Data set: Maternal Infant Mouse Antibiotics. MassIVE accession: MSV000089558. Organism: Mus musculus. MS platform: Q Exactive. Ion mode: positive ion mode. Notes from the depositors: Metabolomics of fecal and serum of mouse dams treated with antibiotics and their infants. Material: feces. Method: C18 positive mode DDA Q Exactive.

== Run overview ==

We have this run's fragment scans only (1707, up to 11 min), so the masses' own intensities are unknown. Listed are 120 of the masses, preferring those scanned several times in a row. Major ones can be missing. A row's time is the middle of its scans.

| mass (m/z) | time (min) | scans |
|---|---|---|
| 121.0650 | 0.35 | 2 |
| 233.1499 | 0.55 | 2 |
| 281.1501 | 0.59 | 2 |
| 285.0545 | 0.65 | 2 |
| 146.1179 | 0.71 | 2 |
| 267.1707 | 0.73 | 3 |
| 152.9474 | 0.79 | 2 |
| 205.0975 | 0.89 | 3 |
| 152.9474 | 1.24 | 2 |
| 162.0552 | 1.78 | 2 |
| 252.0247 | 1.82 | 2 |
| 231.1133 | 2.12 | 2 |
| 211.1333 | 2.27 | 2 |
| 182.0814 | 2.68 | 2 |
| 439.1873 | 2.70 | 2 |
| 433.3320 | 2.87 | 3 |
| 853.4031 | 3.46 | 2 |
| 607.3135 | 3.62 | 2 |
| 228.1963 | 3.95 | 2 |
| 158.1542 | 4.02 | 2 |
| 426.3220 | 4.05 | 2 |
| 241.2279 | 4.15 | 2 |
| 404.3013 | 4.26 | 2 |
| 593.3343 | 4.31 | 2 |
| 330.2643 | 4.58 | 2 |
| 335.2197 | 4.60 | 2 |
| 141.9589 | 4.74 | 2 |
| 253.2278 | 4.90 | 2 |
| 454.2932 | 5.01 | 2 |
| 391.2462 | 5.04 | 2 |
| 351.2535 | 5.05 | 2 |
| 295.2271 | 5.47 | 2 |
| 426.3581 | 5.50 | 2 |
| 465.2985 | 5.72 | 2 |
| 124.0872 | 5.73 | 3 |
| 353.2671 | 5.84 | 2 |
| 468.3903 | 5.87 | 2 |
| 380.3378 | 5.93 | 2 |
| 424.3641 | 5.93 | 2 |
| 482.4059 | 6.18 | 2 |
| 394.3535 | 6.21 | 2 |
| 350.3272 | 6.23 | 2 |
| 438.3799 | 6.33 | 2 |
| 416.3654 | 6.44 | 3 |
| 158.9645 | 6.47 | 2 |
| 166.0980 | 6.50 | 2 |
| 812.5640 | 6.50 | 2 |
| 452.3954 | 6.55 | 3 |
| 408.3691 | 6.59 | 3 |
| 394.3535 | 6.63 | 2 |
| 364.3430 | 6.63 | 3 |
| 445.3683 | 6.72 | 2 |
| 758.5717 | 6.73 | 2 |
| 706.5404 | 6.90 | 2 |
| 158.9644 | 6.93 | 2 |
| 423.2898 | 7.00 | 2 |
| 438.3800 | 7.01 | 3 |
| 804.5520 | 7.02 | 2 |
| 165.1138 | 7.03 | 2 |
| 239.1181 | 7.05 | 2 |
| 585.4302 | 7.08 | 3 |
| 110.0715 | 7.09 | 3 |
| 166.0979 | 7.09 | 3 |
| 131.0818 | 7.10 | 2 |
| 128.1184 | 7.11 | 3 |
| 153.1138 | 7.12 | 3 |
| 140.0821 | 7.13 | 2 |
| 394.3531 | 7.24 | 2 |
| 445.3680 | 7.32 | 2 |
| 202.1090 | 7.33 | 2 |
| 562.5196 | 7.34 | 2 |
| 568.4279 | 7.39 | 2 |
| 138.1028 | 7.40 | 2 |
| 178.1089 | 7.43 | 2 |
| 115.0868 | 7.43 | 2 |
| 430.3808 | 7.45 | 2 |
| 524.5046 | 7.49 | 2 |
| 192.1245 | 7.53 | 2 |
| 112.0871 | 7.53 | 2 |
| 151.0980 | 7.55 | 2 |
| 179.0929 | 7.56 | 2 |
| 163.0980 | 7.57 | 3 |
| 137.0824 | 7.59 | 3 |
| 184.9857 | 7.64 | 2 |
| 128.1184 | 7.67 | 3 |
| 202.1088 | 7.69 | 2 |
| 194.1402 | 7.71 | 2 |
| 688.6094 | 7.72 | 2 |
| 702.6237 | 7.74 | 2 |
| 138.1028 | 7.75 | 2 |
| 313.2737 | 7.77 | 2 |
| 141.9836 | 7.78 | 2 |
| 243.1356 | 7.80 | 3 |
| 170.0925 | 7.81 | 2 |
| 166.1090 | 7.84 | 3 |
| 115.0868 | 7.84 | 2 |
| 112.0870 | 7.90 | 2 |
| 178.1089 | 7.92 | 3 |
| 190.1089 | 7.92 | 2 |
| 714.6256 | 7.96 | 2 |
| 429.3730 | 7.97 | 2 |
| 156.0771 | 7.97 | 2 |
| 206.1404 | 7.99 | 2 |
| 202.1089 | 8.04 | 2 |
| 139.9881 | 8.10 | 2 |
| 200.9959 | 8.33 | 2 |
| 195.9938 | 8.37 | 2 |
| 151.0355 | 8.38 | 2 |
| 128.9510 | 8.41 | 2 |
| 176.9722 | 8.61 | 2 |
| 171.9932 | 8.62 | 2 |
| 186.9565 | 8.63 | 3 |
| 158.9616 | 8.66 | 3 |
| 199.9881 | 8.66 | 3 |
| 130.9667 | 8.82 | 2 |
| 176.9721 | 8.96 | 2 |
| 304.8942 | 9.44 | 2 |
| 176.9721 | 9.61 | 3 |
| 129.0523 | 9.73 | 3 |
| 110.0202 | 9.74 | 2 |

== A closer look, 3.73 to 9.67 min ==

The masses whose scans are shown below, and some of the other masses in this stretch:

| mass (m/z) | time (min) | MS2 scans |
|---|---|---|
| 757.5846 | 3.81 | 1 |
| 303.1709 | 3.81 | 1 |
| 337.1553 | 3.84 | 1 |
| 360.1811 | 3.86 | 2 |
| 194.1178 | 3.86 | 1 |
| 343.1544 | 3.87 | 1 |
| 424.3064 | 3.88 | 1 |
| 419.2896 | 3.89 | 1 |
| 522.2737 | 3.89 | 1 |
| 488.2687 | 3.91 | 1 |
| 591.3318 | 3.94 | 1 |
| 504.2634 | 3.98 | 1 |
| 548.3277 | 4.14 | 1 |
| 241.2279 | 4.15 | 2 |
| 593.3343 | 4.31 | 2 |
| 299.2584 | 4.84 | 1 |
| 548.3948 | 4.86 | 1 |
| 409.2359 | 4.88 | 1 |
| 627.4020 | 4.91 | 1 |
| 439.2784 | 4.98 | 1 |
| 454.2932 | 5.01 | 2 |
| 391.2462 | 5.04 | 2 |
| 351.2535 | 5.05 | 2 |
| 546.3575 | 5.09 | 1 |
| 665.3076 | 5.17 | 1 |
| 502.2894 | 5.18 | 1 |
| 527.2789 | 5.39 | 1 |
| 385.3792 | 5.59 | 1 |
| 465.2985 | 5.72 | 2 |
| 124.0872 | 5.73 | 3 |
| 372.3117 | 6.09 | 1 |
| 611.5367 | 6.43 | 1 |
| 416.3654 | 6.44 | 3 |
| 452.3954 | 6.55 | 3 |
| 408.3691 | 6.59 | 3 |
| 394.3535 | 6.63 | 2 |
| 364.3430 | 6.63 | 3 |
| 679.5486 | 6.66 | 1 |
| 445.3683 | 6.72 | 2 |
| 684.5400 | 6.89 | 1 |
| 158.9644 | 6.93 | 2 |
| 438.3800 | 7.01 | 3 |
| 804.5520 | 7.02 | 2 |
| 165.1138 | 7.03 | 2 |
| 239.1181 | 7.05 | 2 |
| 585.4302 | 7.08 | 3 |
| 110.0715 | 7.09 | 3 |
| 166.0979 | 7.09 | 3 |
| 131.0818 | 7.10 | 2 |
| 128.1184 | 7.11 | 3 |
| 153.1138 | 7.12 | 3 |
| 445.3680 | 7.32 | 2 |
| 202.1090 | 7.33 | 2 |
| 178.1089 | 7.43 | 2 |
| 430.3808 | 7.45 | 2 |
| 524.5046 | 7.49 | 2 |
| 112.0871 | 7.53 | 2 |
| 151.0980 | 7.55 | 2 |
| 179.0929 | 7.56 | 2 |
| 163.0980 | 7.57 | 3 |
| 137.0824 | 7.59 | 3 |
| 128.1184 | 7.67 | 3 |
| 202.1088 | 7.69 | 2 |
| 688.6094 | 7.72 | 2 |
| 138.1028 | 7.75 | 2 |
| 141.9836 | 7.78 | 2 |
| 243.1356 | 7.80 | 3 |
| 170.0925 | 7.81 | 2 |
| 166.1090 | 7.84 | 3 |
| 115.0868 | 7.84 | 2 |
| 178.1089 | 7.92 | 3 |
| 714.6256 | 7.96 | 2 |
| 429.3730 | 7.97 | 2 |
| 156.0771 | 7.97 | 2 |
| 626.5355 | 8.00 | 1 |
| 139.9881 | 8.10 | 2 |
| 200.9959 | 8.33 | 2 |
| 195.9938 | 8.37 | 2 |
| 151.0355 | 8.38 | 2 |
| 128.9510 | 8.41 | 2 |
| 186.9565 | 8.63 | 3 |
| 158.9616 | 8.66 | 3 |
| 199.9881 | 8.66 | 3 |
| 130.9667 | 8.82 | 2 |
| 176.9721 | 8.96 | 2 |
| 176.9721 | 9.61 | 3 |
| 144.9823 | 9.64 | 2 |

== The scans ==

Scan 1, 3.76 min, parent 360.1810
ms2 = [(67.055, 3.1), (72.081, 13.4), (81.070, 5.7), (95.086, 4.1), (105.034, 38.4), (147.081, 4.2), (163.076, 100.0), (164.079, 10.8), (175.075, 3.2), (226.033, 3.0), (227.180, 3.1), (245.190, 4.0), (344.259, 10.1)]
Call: Tentatively Di(propylene glycol) dibenzoate, CC(COCC(C)OC(=O)c1ccccc1)OC(=O)c1ccccc1 (C20H22O5, [M+NH4]+). Likely class: Benzene and substituted derivatives.
Ranked candidates for C20H22O5 [M+NH4]+: Di(propylene glycol) dibenzoate, CC(COCC(C)OC(=O)c1ccccc1)OC(=O)c1ccccc1, p=0.59 | 2-(2-benzoyloxypropoxy)propyl benzoate, CC(COC(=O)c1ccccc1)OCC(C)OC(=O)c1ccccc1, p=0.14 | 2-(1-benzoyloxypropan-2-yloxy)propyl benzoate, CC(COC(=O)c1ccccc1)OC(C)COC(=O)c1ccccc1, p=0.06 | 3-(3-benzoyloxypropoxy)propyl benzoate, O=C(OCCCOCCCOC(=O)c1ccccc1)c1ccccc1, p=0.04 | none of these, p=0.17
Fragment ions: m/z 81.070 C6H9+ | m/z 95.086 C7H11+ | m/z 105.034 C7H5O+ | m/z 147.081 C10H11O+ | m/z 163.076 C10H11O2+ | m/z 245.190 C17H25O+

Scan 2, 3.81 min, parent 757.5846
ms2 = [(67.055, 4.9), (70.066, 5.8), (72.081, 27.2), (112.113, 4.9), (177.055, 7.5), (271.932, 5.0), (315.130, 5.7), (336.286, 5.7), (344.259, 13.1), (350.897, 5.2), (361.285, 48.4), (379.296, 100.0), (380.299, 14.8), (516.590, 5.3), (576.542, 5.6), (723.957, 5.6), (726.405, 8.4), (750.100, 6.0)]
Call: Tentative composition C44H77N4O6+.
Fragment ions: m/z 67.055 C5H7+ | m/z 70.066 C4H8N+ | m/z 72.081 C4H10N+ | m/z 112.113 C7H14N+ | m/z 177.055 C10H9O3+ | m/z 315.130 C12H19N4O6+ | m/z 336.286 C16H38N3O4+ | m/z 344.259 C22H34NO2+ | m/z 361.285 C22H37N2O2+ | m/z 379.296 C22H39N2O3+

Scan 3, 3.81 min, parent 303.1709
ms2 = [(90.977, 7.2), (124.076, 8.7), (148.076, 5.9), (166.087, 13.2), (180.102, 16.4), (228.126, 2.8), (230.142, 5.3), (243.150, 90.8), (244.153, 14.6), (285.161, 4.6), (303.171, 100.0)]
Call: [M+H]+ of C17H22N2O3; a weak lead is CCC1=C(C)C(=O)NC1=Cc1[nH]c(C)c(CCC(=O)O)c1C or something close to it. Likely class: Tetrapyrroles and derivatives.
Ranked candidates for C17H22N2O3 [M+H]+: CCC1=C(C)C(=O)NC1=Cc1[nH]c(C)c(CCC(=O)O)c1C, p=0.29 | CCC1=C(CC)C(=Cc2[nH]cc(CCC(=O)O)c2C)NC1=O, p=0.05 | CCC1=C(C)C(=O)NC1=Cc1cc(C)c(CCCC(=O)O)[nH]1, p=0.04 | none of these, p=0.62
Fragment ions: m/z 124.076 C7H10NO+ | m/z 148.076 C9H10NO+ | m/z 166.087 C9H12NO2+ | m/z 180.102 C10H14NO2+ | m/z 243.150 C15H19N2O+ (loss of C2H4O2) | m/z 285.161 C17H21N2O2+ (loss of H2O) | m/z 303.171 C17H23N2O3+ (precursor)

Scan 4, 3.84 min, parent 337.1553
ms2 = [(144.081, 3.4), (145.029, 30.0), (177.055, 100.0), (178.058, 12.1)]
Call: Likely COc1cc(C=CC(=O)NCCc2c[nH]c3ccccc23)ccc1O (C20H20N2O3, [M+H]+).
Ranked candidates for C20H20N2O3 [M+H]+: COc1cc(C=CC(=O)NCCc2c[nH]c3ccccc23)ccc1O, p=0.76 | none of these, p=0.24
Fragment ions: m/z 145.029 C9H5O2+ | m/z 177.055 C10H9O3+ feruloyl acylium

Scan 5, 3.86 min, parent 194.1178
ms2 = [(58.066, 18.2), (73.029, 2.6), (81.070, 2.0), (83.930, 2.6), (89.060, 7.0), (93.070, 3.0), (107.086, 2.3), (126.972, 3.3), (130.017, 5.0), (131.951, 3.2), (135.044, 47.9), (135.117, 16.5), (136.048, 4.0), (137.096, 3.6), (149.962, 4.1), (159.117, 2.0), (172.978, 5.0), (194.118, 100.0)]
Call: Tentative composition C11H16NO2+.
Ranked candidates for C11H16NO2 [M]+: (3-carboxyphenyl)methyl-trimethylazanium, C[N+](C)(C)Cc1cccc(C(=O)O)c1, p=0.36 | (4-carboxyphenyl)methyl-trimethylazanium, C[N+](C)(C)Cc1ccc(C(=O)O)cc1, p=0.05 | none of these, p=0.59
Fragment ions: m/z 58.066 C3H8N+ | m/z 73.029 C3H5O2+ | m/z 81.070 C6H9+ | m/z 93.070 C7H9+ | m/z 107.086 C8H11+ (loss of C3H5NO2) | m/z 135.044 C8H7O2+ (loss of C3H9N) | m/z 135.117 C10H15+ (loss of CHNO2) | m/z 137.096 C9H13O+ (loss of C2H3NO) | m/z 194.118 C11H16NO2+ (precursor)

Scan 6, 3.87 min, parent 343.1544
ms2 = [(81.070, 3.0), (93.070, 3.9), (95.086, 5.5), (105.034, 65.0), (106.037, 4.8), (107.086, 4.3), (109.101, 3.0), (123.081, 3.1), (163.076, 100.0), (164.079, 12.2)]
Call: Tentatively Di(propylene glycol) dibenzoate, CC(COCC(C)OC(=O)c1ccccc1)OC(=O)c1ccccc1 (C20H22O5, [M+H]+). Likely class: Benzene and substituted derivatives.
Ranked candidates for C20H22O5 [M+H]+: Di(propylene glycol) dibenzoate, CC(COCC(C)OC(=O)c1ccccc1)OC(=O)c1ccccc1, p=0.59 | 2-(2-benzoyloxypropoxy)propyl benzoate, CC(COC(=O)c1ccccc1)OCC(C)OC(=O)c1ccccc1, p=0.11 | 3-(3-benzoyloxypropoxy)propyl benzoate, O=C(OCCCOCCCOC(=O)c1ccccc1)c1ccccc1, p=0.10 | 2-(1-benzoyloxypropan-2-yloxy)propyl benzoate, CC(COC(=O)c1ccccc1)OC(C)COC(=O)c1ccccc1, p=0.09 | none of these, p=0.11
Fragment ions: m/z 95.086 C7H11+ | m/z 105.034 C7H5O+ | m/z 107.086 C8H11+ | m/z 163.076 C10H11O2+

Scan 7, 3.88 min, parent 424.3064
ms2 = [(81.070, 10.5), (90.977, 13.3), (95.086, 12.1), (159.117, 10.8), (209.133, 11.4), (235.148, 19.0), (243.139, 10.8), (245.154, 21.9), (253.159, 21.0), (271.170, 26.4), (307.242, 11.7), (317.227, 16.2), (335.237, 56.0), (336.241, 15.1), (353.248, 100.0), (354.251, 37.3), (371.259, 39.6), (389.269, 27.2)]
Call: Tentatively 7-Ketodeoxycholic acid, CC(CCC(=O)O)C1CCC2C3C(=O)CC4CC(O)CCC4(C)C3CC(O)C12C (C24H38O5, [M+NH4]+). Likely class: Steroids and steroid derivatives.
Ranked candidates for C24H38O5 [M+NH4]+: 7-Ketodeoxycholic acid, CC(CCC(=O)O)C1CCC2C3C(=O)CC4CC(O)CCC4(C)C3CC(O)C12C, p=0.65 | none of these, p=0.35
Fragment ions: m/z 81.070 C6H9+ | m/z 95.086 C7H11+ | m/z 159.117 C12H15+ | m/z 209.133 C16H17+ | m/z 307.242 C23H31+ | m/z 335.237 C24H31O+ | m/z 353.248 C24H33O2+ | m/z 371.259 C24H35O3+ (loss of 2 H2O + NH3) | m/z 389.269 C24H37O4+ (loss of H2O + NH3)

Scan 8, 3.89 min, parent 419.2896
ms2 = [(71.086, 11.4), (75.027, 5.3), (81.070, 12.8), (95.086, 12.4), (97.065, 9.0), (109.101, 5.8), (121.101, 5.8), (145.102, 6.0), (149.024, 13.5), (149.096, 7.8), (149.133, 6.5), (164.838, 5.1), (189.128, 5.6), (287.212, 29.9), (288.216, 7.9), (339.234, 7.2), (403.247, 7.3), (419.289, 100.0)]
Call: Tentative composition C22H40N2NaO4+. Another ion of the same compound would help confirm this.
Fragment ions: m/z 71.086 C5H11+ | m/z 81.070 C6H9+ | m/z 95.086 C7H11+ | m/z 97.065 C6H9O+ | m/z 109.101 C8H13+ | m/z 121.101 C9H13+ | m/z 145.102 C11H13+ | m/z 149.024 C8H5O3+ | m/z 149.096 C10H13O+ | m/z 149.133 C11H17+ | m/z 189.128 C13H17O+ | m/z 419.289 C22H40N2NaO4+ (precursor)

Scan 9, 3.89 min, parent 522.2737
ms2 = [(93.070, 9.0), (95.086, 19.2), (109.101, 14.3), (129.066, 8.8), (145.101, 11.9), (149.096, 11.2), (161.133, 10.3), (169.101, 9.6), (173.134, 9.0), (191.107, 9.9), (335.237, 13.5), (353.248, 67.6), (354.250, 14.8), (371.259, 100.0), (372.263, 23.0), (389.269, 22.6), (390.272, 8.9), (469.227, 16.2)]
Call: Ion formula C24H44NO9S+; adduct and structure open.

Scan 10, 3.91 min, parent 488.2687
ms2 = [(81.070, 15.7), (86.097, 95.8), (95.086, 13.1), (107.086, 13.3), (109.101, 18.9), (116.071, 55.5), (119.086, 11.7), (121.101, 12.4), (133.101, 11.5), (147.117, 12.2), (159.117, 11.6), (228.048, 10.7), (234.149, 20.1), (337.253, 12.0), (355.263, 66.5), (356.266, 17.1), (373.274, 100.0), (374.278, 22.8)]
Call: By mass alone: 159.117 C12H15+, 147.117 C11H15+, 133.101 C10H13+, 121.101 C9H13+, 119.086 C9H11+, 116.071 C5H10NO2+, 109.101 C8H13+, 107.086 C8H11+, 95.086 C7H11+, 86.097 C5H12N+, 81.070 C6H9+. Commonly read as 86.097 (leucine or isoleucine immonium), though other structures fit.

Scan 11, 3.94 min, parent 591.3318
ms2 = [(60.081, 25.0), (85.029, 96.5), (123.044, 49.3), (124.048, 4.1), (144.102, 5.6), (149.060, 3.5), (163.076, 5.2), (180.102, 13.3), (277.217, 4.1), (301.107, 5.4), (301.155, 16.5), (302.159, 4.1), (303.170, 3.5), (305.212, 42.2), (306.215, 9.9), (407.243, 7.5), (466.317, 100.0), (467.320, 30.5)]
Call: By mass alone: 144.102 C7H14NO2+, 123.044 C7H7O2+, 85.029 C4H5O2+, 60.081 C3H10N+. Commonly read as 85.029 (the acylcarnitine marker), though other structures fit.

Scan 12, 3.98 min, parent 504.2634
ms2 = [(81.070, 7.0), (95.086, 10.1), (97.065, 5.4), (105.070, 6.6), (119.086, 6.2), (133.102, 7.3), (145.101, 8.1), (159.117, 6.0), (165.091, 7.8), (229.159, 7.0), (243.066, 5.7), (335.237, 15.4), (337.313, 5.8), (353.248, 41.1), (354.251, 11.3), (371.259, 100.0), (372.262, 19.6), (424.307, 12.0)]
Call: Likely formula C24H38O8S ([M+NH4]+, ion C24H42NO8S+).

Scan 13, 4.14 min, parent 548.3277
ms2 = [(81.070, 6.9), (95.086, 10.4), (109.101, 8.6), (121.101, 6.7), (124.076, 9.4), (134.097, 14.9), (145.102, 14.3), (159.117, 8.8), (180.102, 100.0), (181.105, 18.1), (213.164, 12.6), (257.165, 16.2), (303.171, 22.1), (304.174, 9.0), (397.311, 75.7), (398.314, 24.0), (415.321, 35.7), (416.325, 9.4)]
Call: Ion formula C27H50NO8S+; adduct and structure open.

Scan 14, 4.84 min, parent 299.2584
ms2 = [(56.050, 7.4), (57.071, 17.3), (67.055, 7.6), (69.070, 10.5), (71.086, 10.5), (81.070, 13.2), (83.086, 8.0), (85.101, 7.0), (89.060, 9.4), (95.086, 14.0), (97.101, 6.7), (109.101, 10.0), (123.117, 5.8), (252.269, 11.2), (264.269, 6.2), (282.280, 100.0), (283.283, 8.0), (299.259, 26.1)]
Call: Likely formula C18H34O3 ([M+H]+, ion C18H35O3+). Much of the strong signal is not assigned to this ion.

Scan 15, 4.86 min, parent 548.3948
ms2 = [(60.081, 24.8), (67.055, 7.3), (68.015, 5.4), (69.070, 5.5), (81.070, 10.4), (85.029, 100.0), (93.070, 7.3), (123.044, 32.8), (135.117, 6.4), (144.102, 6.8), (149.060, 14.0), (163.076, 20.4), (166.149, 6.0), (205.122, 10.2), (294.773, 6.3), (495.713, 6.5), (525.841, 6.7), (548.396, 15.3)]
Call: Likely formula C32H53NO6 ([M+H]+, ion C32H54NO6+). Likely class: Fatty Acyls.
Ranked candidates for C32H53NO6 [M+H]+: C[N+](C)(C)CC(CC(=O)[O-])OC(=O)CCCCCCCC=CCCCCCCCCCc1cc(O)cc(O)c1 (in silico), p=0.17 | none of these, p=0.83
Fragment ions: m/z 60.081 C3H10N+ | m/z 67.055 C5H7+ | m/z 69.070 C5H9+ | m/z 81.070 C6H9+ | m/z 85.029 C4H5O2+ | m/z 93.070 C7H9+ | m/z 123.044 C7H7O2+ | m/z 135.117 C10H15+ | m/z 144.102 C7H14NO2+ | m/z 149.060 C9H9O2+ | m/z 163.076 C10H11O2+ | m/z 205.122 C13H17O2+ | m/z 548.396 C32H54NO6+ (precursor)

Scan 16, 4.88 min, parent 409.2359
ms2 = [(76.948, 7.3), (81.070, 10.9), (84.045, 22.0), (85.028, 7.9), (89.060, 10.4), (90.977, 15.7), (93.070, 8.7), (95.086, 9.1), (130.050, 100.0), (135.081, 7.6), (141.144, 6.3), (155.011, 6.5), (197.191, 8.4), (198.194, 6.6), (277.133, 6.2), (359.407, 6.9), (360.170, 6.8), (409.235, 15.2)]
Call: Tentative composition C21H38KO5+. Another ion of the same compound would help confirm this. Much of the strong signal is not assigned to this ion.

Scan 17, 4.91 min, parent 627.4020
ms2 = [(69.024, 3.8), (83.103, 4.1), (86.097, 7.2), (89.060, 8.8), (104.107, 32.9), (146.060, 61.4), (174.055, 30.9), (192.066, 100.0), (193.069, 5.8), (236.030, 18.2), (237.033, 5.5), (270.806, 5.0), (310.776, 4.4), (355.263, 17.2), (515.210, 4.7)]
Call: By mass alone: 104.107 C5H14NO+, 89.060 C4H9O2+, 86.097 C5H12N+. Commonly read as 104.107 (choline), though other structures fit.

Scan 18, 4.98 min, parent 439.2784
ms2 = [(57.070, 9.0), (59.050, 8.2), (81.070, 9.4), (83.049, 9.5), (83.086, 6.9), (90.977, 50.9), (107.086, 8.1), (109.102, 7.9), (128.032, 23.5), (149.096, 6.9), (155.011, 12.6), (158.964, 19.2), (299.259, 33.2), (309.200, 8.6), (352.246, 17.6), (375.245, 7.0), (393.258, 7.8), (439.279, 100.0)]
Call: Likely formula C21H40N2O6 ([M+Na]+, ion C21H40N2NaO6+). Likely class: Carboxylic acids and derivatives. Another ion of the same compound would help confirm this.
Fragment ions: m/z 57.070 C4H9+ | m/z 59.050 C3H7O+ | m/z 81.070 C6H9+ | m/z 83.049 C5H7O+ | m/z 83.086 C6H11+ | m/z 107.086 C8H11+ | m/z 109.102 C8H13+ | m/z 128.032 C3H7NNaO3+ | m/z 149.096 C10H13O+ | m/z 299.259 C18H35O3+ | m/z 352.246 C18H35NNaO4+ (loss of C3H5NO2) | m/z 439.279 C21H40N2NaO6+ (precursor)

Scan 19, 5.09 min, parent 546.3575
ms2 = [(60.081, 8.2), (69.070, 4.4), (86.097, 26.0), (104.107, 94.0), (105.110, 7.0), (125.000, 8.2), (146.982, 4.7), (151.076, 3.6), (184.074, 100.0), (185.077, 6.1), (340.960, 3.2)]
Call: A weak lead: LPC 20:3, C28H52NO7P, [M+H]+.
Fragment ions: m/z 60.081 C3H10N+ | m/z 69.070 C5H9+ | m/z 86.097 C5H12N+ | m/z 104.107 C5H14NO+ | m/z 125.000 C2H6O4P+ | m/z 184.074 C5H15NO4P+

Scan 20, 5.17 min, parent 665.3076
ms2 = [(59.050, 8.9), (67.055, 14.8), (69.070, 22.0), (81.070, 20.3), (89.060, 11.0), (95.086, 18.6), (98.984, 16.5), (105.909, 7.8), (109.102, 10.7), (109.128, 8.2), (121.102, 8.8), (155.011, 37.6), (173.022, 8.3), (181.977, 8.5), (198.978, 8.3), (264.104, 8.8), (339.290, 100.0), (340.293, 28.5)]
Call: By mass alone: 121.102 C9H13+, 109.102 C8H13+, 95.086 C7H11+, 89.060 C4H9O2+, 81.070 C6H9+, 69.070 C5H9+, 67.055 C5H7+, 59.050 C3H7O+.

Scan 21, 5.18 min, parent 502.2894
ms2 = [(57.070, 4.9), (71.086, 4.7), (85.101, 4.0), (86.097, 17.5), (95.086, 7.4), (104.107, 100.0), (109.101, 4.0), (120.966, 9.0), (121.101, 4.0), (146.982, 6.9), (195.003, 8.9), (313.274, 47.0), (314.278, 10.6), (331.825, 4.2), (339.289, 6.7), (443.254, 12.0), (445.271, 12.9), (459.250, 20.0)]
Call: A weak lead: LPC 15:1, C23H46NO7P, [M+Na]+. Another ion of the same compound would help confirm this.
Fragment ions: m/z 57.070 C4H9+ | m/z 71.086 C5H11+ | m/z 85.101 C6H13+ | m/z 86.097 C5H12N+ | m/z 95.086 C7H11+ | m/z 104.107 C5H14NO+ | m/z 109.101 C8H13+ | m/z 146.982 C2H5NaO4P+ | m/z 195.003 C3H9NaO6P+ | m/z 313.274 C19H37O3+ | m/z 339.289 C21H39O3+ | m/z 443.254 C21H41NaO6P+ (loss of C2H5NO) | m/z 445.271 C21H43NaO6P+ (loss of C2H3NO) | m/z 459.250 C21H41NaO7P+ (loss of C2H5N)

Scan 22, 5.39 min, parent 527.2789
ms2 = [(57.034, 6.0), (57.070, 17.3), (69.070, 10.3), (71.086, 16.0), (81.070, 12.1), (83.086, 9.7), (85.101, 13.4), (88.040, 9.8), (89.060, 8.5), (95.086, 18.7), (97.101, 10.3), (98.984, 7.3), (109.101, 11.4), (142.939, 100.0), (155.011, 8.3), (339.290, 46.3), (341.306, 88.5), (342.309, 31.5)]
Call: By mass alone: 109.101 C8H13+, 97.101 C7H13+, 95.086 C7H11+, 89.060 C4H9O2+, 88.040 C3H6NO2+, 85.101 C6H13+, 83.086 C6H11+, 81.070 C6H9+, 71.086 C5H11+, 69.070 C5H9+, 57.070 C4H9+, 57.034 C3H5O+.

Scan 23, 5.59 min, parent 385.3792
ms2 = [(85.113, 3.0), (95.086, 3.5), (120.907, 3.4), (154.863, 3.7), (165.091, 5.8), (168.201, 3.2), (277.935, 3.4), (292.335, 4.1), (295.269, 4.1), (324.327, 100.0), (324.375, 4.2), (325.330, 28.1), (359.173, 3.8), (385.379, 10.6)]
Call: Formula candidates: C23H49N2O2+ 0.49.

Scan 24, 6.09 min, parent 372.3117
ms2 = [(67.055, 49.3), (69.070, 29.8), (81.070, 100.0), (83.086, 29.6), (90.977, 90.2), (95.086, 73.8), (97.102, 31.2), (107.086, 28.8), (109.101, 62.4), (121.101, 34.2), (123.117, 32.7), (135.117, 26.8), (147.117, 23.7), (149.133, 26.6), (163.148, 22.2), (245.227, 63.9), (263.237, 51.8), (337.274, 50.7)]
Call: A weak lead: MG 18:2, C21H38O4, [M+NH4]+.
Fragment ions: m/z 67.055 C5H7+ | m/z 69.070 C5H9+ | m/z 81.070 C6H9+ | m/z 83.086 C6H11+ | m/z 95.086 C7H11+ | m/z 97.102 C7H13+ | m/z 107.086 C8H11+ | m/z 109.101 C8H13+ | m/z 121.101 C9H13+ | m/z 123.117 C9H15+ | m/z 135.117 C10H15+ | m/z 147.117 C11H15+ | m/z 149.133 C11H17+ | m/z 163.148 C12H19+ | m/z 245.227 C18H29+ | m/z 263.237 C18H31O+ | m/z 337.274 C21H37O3+ (loss of H2O + NH3)

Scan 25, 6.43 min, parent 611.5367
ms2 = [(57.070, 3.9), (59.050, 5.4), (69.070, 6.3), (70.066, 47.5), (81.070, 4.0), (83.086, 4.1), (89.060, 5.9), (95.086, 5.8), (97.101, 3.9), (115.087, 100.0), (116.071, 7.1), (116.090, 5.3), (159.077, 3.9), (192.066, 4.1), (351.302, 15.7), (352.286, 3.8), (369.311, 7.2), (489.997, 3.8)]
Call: [M+H]+ of C36H70N2O5; a weak lead is 5-amino-2-(9-tridecanoyloxyoctadecanoylamino)pentanoic acid, CCCCCCCCCCCCC(=O)OC(CCCCCCCCC)CCCCCCCC(=O)NC(CCCN)C(=O)O or something close to it. Likely class: Carboxylic acids and derivatives.
Fragment ions: m/z 59.050 C3H7O+ | m/z 69.070 C5H9+ | m/z 70.066 C4H8N+ | m/z 81.070 C6H9+ | m/z 83.086 C6H11+ | m/z 95.086 C7H11+ | m/z 115.087 C5H11N2O+ | m/z 116.071 C5H10NO2+ | m/z 192.066 C10H10NO3+ | m/z 351.302 C21H39N2O2+ | m/z 369.311 C21H41N2O3+

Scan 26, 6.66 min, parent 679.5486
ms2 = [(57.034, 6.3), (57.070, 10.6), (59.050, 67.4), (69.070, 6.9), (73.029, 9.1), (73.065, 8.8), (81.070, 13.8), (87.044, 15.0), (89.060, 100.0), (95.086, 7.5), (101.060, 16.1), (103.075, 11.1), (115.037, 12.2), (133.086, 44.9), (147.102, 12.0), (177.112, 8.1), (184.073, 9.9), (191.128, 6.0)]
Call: By mass alone: 147.102 C7H15O3+, 133.086 C6H13O3+, 103.075 C5H11O2+, 101.060 C5H9O2+, 95.086 C7H11+, 89.060 C4H9O2+, 87.044 C4H7O2+, 81.070 C6H9+, 73.065 C4H9O+, 73.029 C3H5O2+, 69.070 C5H9+, 59.050 C3H7O+, 57.070 C4H9+, 57.034 C3H5O+. Commonly read as 133.086 (polyethylene glycol unit), 89.060 (polyethylene glycol unit), though other structures fit.

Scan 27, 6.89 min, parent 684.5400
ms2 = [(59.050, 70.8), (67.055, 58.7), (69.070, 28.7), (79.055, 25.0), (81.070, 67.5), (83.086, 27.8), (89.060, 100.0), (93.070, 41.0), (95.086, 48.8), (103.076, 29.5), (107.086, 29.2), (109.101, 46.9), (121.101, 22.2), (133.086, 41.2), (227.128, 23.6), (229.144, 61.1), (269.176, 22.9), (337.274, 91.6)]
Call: By mass alone: 133.086 C6H13O3+, 121.101 C9H13+, 109.101 C8H13+, 107.086 C8H11+, 103.076 C5H11O2+, 95.086 C7H11+, 93.070 C7H9+, 89.060 C4H9O2+, 83.086 C6H11+, 81.070 C6H9+, 79.055 C6H7+, 69.070 C5H9+, 67.055 C5H7+, 59.050 C3H7O+. Commonly read as 133.086 (polyethylene glycol unit), 89.060 (polyethylene glycol unit), though other structures fit. Formula candidates: C39H74NO8+ 0.37.

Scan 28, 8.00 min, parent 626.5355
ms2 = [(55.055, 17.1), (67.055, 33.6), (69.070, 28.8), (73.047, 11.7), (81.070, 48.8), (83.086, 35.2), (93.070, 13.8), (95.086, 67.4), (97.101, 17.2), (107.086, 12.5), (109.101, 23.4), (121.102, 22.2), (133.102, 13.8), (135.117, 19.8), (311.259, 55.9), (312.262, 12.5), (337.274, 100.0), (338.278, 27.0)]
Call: Tentative composition C37H72NO6+.
Fragment ions: m/z 55.055 C4H7+ | m/z 67.055 C5H7+ | m/z 69.070 C5H9+ | m/z 81.070 C6H9+ | m/z 83.086 C6H11+ | m/z 93.070 C7H9+ | m/z 95.086 C7H11+ | m/z 97.101 C7H13+ | m/z 107.086 C8H11+ | m/z 109.101 C8H13+ | m/z 121.102 C9H13+ | m/z 133.102 C10H13+ | m/z 135.117 C10H15+ | m/z 311.259 C19H35O3+ | m/z 337.274 C21H37O3+

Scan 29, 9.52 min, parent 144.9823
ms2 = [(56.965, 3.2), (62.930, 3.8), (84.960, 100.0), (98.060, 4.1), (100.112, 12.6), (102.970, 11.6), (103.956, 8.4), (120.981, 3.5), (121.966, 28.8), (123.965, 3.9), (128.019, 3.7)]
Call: Reads as inorganic or metal-containing ion.

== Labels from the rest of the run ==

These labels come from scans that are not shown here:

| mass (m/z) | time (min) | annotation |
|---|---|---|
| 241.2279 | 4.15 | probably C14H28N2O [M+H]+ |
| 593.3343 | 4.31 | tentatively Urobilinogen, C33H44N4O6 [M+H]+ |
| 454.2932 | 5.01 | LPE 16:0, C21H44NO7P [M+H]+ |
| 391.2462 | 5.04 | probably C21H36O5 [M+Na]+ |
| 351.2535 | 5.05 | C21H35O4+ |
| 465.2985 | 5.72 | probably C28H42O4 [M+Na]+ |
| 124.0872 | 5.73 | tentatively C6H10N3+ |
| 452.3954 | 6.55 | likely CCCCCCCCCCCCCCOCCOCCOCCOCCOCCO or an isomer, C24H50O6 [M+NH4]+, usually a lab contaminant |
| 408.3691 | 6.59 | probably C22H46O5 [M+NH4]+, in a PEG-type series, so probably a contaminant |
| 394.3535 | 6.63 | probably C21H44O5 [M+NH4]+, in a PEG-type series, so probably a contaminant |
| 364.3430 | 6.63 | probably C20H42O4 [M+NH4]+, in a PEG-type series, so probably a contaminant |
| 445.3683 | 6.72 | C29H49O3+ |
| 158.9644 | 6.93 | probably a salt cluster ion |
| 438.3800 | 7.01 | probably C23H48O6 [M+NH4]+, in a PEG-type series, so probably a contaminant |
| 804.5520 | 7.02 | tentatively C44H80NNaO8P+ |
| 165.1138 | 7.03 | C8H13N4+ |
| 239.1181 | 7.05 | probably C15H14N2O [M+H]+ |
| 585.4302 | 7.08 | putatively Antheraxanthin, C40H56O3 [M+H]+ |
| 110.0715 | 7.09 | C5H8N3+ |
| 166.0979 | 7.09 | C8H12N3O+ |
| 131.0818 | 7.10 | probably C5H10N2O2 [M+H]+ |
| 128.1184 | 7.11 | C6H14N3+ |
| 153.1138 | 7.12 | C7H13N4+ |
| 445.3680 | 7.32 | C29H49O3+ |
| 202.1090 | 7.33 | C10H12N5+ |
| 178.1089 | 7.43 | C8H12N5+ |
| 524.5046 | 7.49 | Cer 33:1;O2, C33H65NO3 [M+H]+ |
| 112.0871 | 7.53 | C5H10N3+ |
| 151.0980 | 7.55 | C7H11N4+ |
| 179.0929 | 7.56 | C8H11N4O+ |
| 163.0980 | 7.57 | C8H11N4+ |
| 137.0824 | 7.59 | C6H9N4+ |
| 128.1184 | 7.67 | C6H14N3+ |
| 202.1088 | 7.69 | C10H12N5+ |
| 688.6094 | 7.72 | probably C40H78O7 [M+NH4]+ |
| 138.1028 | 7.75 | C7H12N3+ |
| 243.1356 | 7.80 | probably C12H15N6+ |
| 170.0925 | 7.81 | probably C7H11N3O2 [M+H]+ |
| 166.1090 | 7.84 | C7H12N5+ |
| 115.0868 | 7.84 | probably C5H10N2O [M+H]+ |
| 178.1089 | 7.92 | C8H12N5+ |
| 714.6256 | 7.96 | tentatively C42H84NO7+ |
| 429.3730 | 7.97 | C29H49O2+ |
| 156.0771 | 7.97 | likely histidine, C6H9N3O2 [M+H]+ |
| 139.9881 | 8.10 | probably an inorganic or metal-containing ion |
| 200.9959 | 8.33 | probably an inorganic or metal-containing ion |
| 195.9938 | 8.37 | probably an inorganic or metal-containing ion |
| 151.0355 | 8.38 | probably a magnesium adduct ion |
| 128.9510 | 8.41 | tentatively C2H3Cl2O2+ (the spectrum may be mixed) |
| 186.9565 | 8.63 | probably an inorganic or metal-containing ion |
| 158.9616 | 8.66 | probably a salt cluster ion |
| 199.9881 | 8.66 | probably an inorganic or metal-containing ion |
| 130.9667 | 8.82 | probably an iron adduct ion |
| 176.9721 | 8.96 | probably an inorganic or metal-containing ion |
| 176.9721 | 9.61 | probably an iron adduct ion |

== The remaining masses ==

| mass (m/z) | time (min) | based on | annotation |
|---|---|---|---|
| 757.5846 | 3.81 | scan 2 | tentatively C44H77N4O6+ |
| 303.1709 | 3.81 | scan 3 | tentatively CCC1=C(C)C(=O)NC1=Cc1[nH]c(C)c(CCC(=O)O)c1C or an isomer, C17H22N2O3 [M+H]+ |
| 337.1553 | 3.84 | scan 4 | likely COc1cc(C=CC(=O)NCCc2c[nH]c3ccccc23)ccc1O, C20H20N2O3 [M+H]+ |
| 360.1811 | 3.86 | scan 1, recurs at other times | tentatively Di(propylene glycol) dibenzoate, C20H22O5 [M+NH4]+, usually a lab contaminant (perhaps background, or a peak's tail) |
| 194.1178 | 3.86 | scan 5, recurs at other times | tentatively C11H16NO2+ (perhaps background, or a peak's tail) |
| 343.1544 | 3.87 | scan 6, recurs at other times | tentatively Di(propylene glycol) dibenzoate, C20H22O5 [M+H]+, usually a lab contaminant (perhaps background, or a peak's tail) |
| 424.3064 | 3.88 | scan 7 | tentatively 7-Ketodeoxycholic acid, C24H38O5 [M+NH4]+ |
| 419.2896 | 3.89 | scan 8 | tentatively C22H40N2NaO4+ |
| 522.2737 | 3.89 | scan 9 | probably C24H44NO9S+ |
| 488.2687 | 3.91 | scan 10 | unknown |
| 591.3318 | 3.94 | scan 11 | unknown |
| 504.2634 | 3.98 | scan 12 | probably C24H38O8S [M+NH4]+ |
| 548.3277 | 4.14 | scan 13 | probably C27H50NO8S+ |
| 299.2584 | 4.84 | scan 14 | probably C18H34O3 [M+H]+ (the spectrum may be mixed) |
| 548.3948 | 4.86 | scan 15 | probably C32H53NO6 [M+H]+ |
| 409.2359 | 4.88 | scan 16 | tentatively C21H38KO5+ (the spectrum may be mixed) |
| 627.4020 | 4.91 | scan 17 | unknown |
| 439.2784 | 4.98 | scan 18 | probably C21H40N2O6 [M+Na]+ |
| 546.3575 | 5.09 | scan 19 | tentatively LPC 20:3, C28H52NO7P [M+H]+ |
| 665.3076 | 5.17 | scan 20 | unknown |
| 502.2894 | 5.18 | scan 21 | tentatively LPC 15:1, C23H46NO7P [M+Na]+ |
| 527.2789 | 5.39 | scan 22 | unknown |
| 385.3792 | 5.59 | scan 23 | unknown |
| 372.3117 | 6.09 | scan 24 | tentatively MG 18:2, C21H38O4 [M+NH4]+ |
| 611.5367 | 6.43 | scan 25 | tentatively 5-amino-2-(9-tridecanoyloxyoctadecanoylamino)pentanoic acid or an isomer, C36H70N2O5 [M+H]+ |
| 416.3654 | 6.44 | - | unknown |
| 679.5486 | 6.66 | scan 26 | unknown |
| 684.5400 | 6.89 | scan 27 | unknown |
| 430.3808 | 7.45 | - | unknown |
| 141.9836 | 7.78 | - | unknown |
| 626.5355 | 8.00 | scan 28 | tentatively C37H72NO6+ |
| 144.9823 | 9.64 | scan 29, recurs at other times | probably an inorganic or metal-containing ion (perhaps background, or a peak's tail) |